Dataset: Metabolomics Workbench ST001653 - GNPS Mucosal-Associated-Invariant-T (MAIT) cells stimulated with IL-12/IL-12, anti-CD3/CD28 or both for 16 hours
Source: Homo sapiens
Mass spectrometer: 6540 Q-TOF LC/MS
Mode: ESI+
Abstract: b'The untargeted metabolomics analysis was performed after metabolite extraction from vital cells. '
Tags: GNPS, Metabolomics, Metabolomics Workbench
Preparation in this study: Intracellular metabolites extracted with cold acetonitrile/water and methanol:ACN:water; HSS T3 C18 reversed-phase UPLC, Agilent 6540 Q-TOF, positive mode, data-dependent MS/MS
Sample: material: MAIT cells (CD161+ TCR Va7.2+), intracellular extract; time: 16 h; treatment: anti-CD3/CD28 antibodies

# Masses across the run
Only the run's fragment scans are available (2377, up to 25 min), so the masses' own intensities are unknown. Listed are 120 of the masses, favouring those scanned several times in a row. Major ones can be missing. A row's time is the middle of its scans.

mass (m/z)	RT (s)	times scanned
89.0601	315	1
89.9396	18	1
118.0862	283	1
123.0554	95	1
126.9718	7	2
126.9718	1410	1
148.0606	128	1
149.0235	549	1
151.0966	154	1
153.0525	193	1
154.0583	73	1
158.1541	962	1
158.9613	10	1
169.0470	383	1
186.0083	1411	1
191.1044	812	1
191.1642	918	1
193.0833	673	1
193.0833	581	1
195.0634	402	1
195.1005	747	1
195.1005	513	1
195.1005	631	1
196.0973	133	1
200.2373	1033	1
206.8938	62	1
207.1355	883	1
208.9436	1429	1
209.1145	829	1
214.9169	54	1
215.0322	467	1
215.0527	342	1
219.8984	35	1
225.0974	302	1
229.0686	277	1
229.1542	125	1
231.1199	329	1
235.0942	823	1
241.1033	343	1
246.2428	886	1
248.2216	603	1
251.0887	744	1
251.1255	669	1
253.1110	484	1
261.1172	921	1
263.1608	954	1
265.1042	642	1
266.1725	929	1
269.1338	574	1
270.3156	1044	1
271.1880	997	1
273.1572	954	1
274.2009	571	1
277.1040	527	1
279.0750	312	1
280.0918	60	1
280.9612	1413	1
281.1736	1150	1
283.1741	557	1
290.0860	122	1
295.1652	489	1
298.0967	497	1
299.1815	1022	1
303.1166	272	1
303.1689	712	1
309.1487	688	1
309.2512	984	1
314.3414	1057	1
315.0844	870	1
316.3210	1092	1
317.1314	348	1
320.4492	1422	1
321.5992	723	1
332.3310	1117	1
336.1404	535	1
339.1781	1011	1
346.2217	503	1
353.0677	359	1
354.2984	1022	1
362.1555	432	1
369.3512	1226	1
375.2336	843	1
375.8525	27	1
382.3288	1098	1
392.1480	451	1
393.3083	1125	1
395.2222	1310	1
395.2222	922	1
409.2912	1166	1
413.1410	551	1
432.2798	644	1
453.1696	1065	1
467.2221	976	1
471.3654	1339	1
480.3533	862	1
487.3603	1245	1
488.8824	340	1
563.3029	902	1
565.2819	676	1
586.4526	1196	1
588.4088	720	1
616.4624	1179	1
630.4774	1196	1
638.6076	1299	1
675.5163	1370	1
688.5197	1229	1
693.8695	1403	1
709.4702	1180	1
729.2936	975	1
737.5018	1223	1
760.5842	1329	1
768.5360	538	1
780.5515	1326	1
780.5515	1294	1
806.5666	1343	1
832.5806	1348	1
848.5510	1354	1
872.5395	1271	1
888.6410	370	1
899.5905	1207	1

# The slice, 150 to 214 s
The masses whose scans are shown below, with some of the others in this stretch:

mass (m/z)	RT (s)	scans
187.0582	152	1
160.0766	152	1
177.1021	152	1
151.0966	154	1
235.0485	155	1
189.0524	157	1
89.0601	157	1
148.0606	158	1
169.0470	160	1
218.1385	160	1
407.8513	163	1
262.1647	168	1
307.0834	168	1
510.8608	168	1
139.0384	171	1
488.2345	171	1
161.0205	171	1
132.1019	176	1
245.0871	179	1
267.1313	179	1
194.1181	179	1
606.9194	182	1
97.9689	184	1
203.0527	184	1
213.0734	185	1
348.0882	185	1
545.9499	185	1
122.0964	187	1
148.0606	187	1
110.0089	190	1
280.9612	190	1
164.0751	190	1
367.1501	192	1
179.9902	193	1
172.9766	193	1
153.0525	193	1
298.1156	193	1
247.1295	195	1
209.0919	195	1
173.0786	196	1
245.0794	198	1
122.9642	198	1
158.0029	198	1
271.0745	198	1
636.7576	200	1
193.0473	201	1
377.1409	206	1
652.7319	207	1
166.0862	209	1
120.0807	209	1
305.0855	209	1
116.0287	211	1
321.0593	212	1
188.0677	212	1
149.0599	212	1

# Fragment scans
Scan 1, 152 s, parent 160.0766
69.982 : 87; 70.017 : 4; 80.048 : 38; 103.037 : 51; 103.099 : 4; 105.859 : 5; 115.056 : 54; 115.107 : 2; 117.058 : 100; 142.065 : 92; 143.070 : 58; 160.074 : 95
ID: Mass differences fit H2O to 142.065, CH3NO to 115.056. Fragments with one fitting formula: 142.065 C10H8N+.

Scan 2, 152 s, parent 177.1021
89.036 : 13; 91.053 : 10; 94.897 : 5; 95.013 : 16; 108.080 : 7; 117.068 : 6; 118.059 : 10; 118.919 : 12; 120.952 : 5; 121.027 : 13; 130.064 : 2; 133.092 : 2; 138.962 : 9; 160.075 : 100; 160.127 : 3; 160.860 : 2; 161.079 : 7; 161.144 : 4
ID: C10H13N2O+; most likely C10H12N2O as [M+H]+. No structure assigned.
Fragment ions: 91.053 C7H7+ loss of C3H6N2O | 108.080 C7H10N+ loss of C3H3NO | 160.075 C10H10NO+ loss of NH3

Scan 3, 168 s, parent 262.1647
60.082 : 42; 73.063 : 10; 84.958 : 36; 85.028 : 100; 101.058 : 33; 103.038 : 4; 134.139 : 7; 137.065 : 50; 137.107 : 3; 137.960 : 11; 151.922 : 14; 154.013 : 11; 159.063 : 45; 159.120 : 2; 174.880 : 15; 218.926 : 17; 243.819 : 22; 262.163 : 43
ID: Fragments are those of a acylcarnitine. Mass fits CAR 5:0;O, C12H23NO5, as [M+H]+.
Fragment ions: 60.082 C3H10N+ | 85.028 C4H5O2+ | 262.163 C12H24NO5+ (precursor)

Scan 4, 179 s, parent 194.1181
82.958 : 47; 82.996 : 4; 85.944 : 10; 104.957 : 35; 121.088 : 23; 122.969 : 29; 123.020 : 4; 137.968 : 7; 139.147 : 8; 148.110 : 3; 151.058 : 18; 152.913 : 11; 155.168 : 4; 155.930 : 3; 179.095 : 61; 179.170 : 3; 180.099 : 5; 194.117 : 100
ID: Best ion formula, uncertain: C11H16NO2+.

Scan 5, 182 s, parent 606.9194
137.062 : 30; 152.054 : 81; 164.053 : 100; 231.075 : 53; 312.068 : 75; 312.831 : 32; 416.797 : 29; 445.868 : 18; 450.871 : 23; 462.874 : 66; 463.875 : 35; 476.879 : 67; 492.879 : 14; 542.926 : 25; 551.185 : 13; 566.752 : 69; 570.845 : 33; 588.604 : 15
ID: Reads as inorganic or metal-containing ion.

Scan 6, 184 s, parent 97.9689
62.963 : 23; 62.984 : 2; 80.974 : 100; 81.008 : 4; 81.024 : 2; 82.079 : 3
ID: Reads as inorganic or metal-containing ion. This scan alone may not settle the call.

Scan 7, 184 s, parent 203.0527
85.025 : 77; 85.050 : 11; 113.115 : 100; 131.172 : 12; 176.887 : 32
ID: Best ion formula, uncertain: C6H12NaO6+. Some main peaks are unassigned, so the spectrum may be mixed.

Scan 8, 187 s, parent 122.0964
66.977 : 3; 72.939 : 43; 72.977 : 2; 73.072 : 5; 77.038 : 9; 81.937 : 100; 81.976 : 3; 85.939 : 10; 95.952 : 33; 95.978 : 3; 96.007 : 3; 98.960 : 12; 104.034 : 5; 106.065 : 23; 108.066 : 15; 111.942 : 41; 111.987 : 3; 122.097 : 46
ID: C8H12N+; most likely C8H11N as [M+H]+. No structure assigned. Some main peaks are unassigned, so the spectrum may be mixed.

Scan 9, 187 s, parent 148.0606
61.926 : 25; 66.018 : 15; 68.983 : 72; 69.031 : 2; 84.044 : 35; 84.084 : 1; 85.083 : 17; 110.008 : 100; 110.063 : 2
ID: Composition C5H10NO4+; not identified further. Some main peaks are unassigned, so the spectrum may be mixed.

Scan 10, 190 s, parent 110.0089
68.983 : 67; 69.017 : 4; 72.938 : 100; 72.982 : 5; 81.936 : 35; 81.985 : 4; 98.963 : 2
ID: Reads as inorganic or metal-containing ion.

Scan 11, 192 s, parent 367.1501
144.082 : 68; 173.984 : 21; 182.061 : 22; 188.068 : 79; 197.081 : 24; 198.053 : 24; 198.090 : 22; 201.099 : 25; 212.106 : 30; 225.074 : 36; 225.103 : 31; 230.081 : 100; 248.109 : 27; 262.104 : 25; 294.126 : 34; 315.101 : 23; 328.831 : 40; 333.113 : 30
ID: Best ion formula, uncertain: C17H23N2O7+.
Candidates for C17H22N2O7 [M+H]+, with the chance of each: 1-beta-D-Glucopyranosyl-L-tryptophan, NC(Cc1cn(C2OC(CO)C(O)C(O)C2O)c2ccccc12)C(=O)O (0.05) | Tryptophan 2-C-mannoside, NC(Cc1c(C2OC(CO)C(O)C(O)C2O)[nH]c2ccccc12)C(=O)O (0.05) | none of these (0.90)
Fragment ions: 182.061 C12H8NO+ | 197.081 C10H13O4+ | 212.106 C14H14NO+ | 225.103 C14H13N2O+ | 230.081 C13H12NO3+

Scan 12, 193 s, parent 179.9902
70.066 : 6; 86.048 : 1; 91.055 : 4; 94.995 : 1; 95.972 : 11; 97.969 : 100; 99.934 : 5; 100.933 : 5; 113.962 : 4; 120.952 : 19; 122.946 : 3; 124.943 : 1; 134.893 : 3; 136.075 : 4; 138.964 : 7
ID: Reads as inorganic or metal-containing ion.

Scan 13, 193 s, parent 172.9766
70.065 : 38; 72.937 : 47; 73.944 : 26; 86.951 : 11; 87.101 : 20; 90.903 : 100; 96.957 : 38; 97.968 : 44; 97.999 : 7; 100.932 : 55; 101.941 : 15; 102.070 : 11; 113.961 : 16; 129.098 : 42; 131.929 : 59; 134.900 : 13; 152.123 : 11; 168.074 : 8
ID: Reads as inorganic or metal-containing ion.

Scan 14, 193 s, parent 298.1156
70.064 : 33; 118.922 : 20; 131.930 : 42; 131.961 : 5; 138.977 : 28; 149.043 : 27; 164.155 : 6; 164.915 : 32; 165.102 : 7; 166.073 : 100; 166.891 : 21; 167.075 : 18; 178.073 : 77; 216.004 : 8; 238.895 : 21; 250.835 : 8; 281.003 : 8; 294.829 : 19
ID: Mass differences fit C5H8O4 to 166.073. Fragments with one fitting formula: 70.064 C4H8N+.

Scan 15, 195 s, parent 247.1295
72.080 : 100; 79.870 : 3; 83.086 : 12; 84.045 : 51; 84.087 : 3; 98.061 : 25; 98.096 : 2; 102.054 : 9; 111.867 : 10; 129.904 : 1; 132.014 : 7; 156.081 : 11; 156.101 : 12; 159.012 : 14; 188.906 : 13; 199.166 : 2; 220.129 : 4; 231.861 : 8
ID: C10H19N2O5+; most likely C10H18N2O5 as [M+H]+. No structure assigned. Class: Carboxylic acids and derivatives.
Candidates for C10H18N2O5 [M+H]+, with the chance of each: gamma-glutamylvaline, CC(C)C(NC(=O)CCC(N)C(=O)O)C(=O)O (0.26) | Val-Glu, CC(C)C(N)C(=O)NC(CCC(=O)O)C(=O)O (0.24) | 4-amino-5-[[(1S)-1-carboxybutyl]amino]-5-oxopentanoic acid, CCCC(NC(=O)C(N)CCC(=O)O)C(=O)O (0.03) | none of these (0.47)
Fragment ions: 72.080 C4H10N+ | 83.086 C6H11+ | 84.045 C4H6NO+ | 98.061 C5H8NO+ | 102.054 C4H8NO2+

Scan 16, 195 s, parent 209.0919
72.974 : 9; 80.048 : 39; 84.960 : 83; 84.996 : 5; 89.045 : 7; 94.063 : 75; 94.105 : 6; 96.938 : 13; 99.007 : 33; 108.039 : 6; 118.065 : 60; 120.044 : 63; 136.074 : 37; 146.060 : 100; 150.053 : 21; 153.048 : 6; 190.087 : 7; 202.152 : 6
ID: [M+H]+ of C10H12N2O3; a weak lead is Kynurenine, Nc1ccccc1C(=O)CC(N)C(=O)O or something close to it.

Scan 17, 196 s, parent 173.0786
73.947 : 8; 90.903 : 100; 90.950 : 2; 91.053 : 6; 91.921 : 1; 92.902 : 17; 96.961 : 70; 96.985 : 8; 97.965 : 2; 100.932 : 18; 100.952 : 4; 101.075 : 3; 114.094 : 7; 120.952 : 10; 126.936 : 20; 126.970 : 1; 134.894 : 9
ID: Reads as inorganic or metal-containing ion. This scan alone may not settle the call.

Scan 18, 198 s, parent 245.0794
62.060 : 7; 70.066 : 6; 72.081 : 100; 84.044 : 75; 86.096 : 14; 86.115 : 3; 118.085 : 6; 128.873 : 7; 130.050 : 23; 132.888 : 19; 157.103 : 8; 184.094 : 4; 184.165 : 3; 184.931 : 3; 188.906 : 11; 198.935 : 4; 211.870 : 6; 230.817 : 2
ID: Fragments with one fitting formula: 86.096 C5H12N+, 84.044 C4H6NO+, 72.081 C4H10N+, 70.066 C4H8N+, 62.060 C2H8NO+. Candidate ion formulas, none certain: C8H14N4O3P+ 0.09.

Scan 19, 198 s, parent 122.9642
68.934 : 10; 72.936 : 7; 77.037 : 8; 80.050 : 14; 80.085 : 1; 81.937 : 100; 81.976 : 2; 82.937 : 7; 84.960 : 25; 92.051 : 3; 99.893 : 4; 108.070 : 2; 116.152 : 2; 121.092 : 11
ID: Reads as inorganic or metal-containing ion.

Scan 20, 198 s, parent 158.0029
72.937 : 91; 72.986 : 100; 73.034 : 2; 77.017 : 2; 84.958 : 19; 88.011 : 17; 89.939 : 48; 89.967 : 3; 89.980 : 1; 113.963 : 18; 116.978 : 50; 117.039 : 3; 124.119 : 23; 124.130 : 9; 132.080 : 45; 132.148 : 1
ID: Reads as inorganic or metal-containing ion.

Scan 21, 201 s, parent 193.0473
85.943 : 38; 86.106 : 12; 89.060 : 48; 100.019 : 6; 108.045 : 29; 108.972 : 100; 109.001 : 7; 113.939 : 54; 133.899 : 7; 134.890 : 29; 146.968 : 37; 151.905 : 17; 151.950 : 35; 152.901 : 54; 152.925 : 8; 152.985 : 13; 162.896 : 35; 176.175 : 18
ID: Fragments with one fitting formula: 89.060 C4H9O2+.

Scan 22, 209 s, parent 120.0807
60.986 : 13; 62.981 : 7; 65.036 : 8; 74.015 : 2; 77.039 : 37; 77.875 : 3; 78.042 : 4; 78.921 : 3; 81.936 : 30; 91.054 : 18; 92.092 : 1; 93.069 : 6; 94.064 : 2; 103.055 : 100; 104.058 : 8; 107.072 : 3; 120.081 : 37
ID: Composition C8H10N+; not identified further. May be an in-source fragment.
Fragment ions: 77.039 C6H5+ loss of C2H5N | 91.054 C7H7+ loss of CH3N | 93.069 C7H9+ loss of HCN | 103.055 C8H7+ loss of NH3 | 120.081 C8H10N+ (precursor)

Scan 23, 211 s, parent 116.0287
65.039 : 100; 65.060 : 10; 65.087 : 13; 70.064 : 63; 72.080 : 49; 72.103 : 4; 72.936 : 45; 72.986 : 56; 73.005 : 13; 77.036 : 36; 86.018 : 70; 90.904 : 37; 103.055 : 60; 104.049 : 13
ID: Mass differences fit CH2O to 86.018.

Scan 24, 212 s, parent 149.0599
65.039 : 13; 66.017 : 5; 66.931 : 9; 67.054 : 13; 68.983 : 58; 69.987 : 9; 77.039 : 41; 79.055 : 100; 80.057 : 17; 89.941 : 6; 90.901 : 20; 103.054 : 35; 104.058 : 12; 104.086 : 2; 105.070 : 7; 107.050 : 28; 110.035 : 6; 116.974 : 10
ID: C9H9O2+; most likely C9H8O2 as [M+H]+. No structure assigned.
Candidates for C9H8O2 [M+H]+, with the chance of each: Cinnamic acid, O=C(O)C=Cc1ccccc1 (0.18) | 3-Isochromanone, O=C1Cc2ccccc2CO1 (0.04) | none of these (0.78)
Fragment ions: 65.039 C5H5+ loss of C4H4O2 | 67.054 C5H7+ loss of C4H2O2 | 77.039 C6H5+ loss of C3H4O2 | 79.055 C6H7+ loss of C3H2O2 | 103.054 C8H7+ loss of CH2O2 | 105.070 C8H9+ loss of CO2 | 107.050 C7H7O+ loss of C2H2O

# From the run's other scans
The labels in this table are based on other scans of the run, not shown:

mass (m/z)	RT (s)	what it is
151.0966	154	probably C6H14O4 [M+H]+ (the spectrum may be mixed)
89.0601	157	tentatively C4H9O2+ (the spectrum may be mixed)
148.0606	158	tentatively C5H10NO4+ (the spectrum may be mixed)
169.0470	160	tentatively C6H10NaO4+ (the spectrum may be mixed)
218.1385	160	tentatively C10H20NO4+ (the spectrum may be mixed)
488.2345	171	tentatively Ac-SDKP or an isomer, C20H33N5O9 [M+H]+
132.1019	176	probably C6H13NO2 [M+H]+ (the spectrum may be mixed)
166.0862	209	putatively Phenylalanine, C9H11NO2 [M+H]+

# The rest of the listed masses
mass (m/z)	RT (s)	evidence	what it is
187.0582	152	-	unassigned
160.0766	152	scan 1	unassigned
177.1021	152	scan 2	probably C10H12N2O [M+H]+
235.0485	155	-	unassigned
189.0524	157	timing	probably [M+K]+ of the molecule that gives 151.0966 (C6H14O4)
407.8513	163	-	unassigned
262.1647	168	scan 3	CAR 5:0;O, C12H23NO5 [M+H]+
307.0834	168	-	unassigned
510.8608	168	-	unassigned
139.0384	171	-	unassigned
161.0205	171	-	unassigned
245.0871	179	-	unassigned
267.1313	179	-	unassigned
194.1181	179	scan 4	tentatively C11H16NO2+
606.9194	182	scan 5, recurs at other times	probably an inorganic or metal-containing ion (perhaps background, or a peak's tail)
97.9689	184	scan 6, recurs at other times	probably an inorganic or metal-containing ion (perhaps background, or a peak's tail)
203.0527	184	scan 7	tentatively C6H12NaO6+ (the spectrum may be mixed)
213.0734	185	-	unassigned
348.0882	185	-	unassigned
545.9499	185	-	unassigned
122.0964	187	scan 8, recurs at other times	probably C8H11N [M+H]+ (the spectrum may be mixed) (perhaps background, or a peak's tail)
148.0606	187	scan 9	probably C5H10NO4+ (the spectrum may be mixed)
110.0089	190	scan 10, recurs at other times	probably an inorganic or metal-containing ion (perhaps background, or a peak's tail)
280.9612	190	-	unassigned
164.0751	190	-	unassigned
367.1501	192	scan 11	tentatively C17H23N2O7+
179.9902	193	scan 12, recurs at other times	probably an inorganic or metal-containing ion (perhaps background, or a peak's tail)
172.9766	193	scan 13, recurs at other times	probably an inorganic or metal-containing ion (perhaps background, or a peak's tail)
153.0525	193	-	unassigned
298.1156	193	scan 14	unassigned
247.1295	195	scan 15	probably C10H18N2O5 [M+H]+
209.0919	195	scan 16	tentatively Kynurenine or an isomer, C10H12N2O3 [M+H]+
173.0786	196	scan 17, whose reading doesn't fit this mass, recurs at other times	unassigned (perhaps background, or a peak's tail)
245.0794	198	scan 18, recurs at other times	unassigned (perhaps background, or a peak's tail)
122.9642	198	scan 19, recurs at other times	probably an inorganic or metal-containing ion (perhaps background, or a peak's tail)
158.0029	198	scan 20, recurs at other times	probably an inorganic or metal-containing ion (perhaps background, or a peak's tail)
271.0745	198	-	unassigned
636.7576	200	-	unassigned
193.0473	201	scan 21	unassigned
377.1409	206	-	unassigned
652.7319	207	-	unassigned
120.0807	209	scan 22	C8H10N+
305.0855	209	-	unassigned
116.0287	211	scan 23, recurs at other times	unassigned (perhaps background, or a peak's tail)
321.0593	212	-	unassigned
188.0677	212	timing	probably [M+Na]+ of the molecule that gives 166.0862 (putatively Phenylalanine)
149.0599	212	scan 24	probably C9H8O2 [M+H]+

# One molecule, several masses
- At 154 s, 2 masses probably come from one molecule, C6H14O4: 151.0966 [M+H]+ and 189.0524 [M+K]+.
- At 209 s, 2 masses probably come from one molecule, putatively Phenylalanine (C9H11NO2): 166.0862 [M+H]+ and 188.0677 [M+Na]+.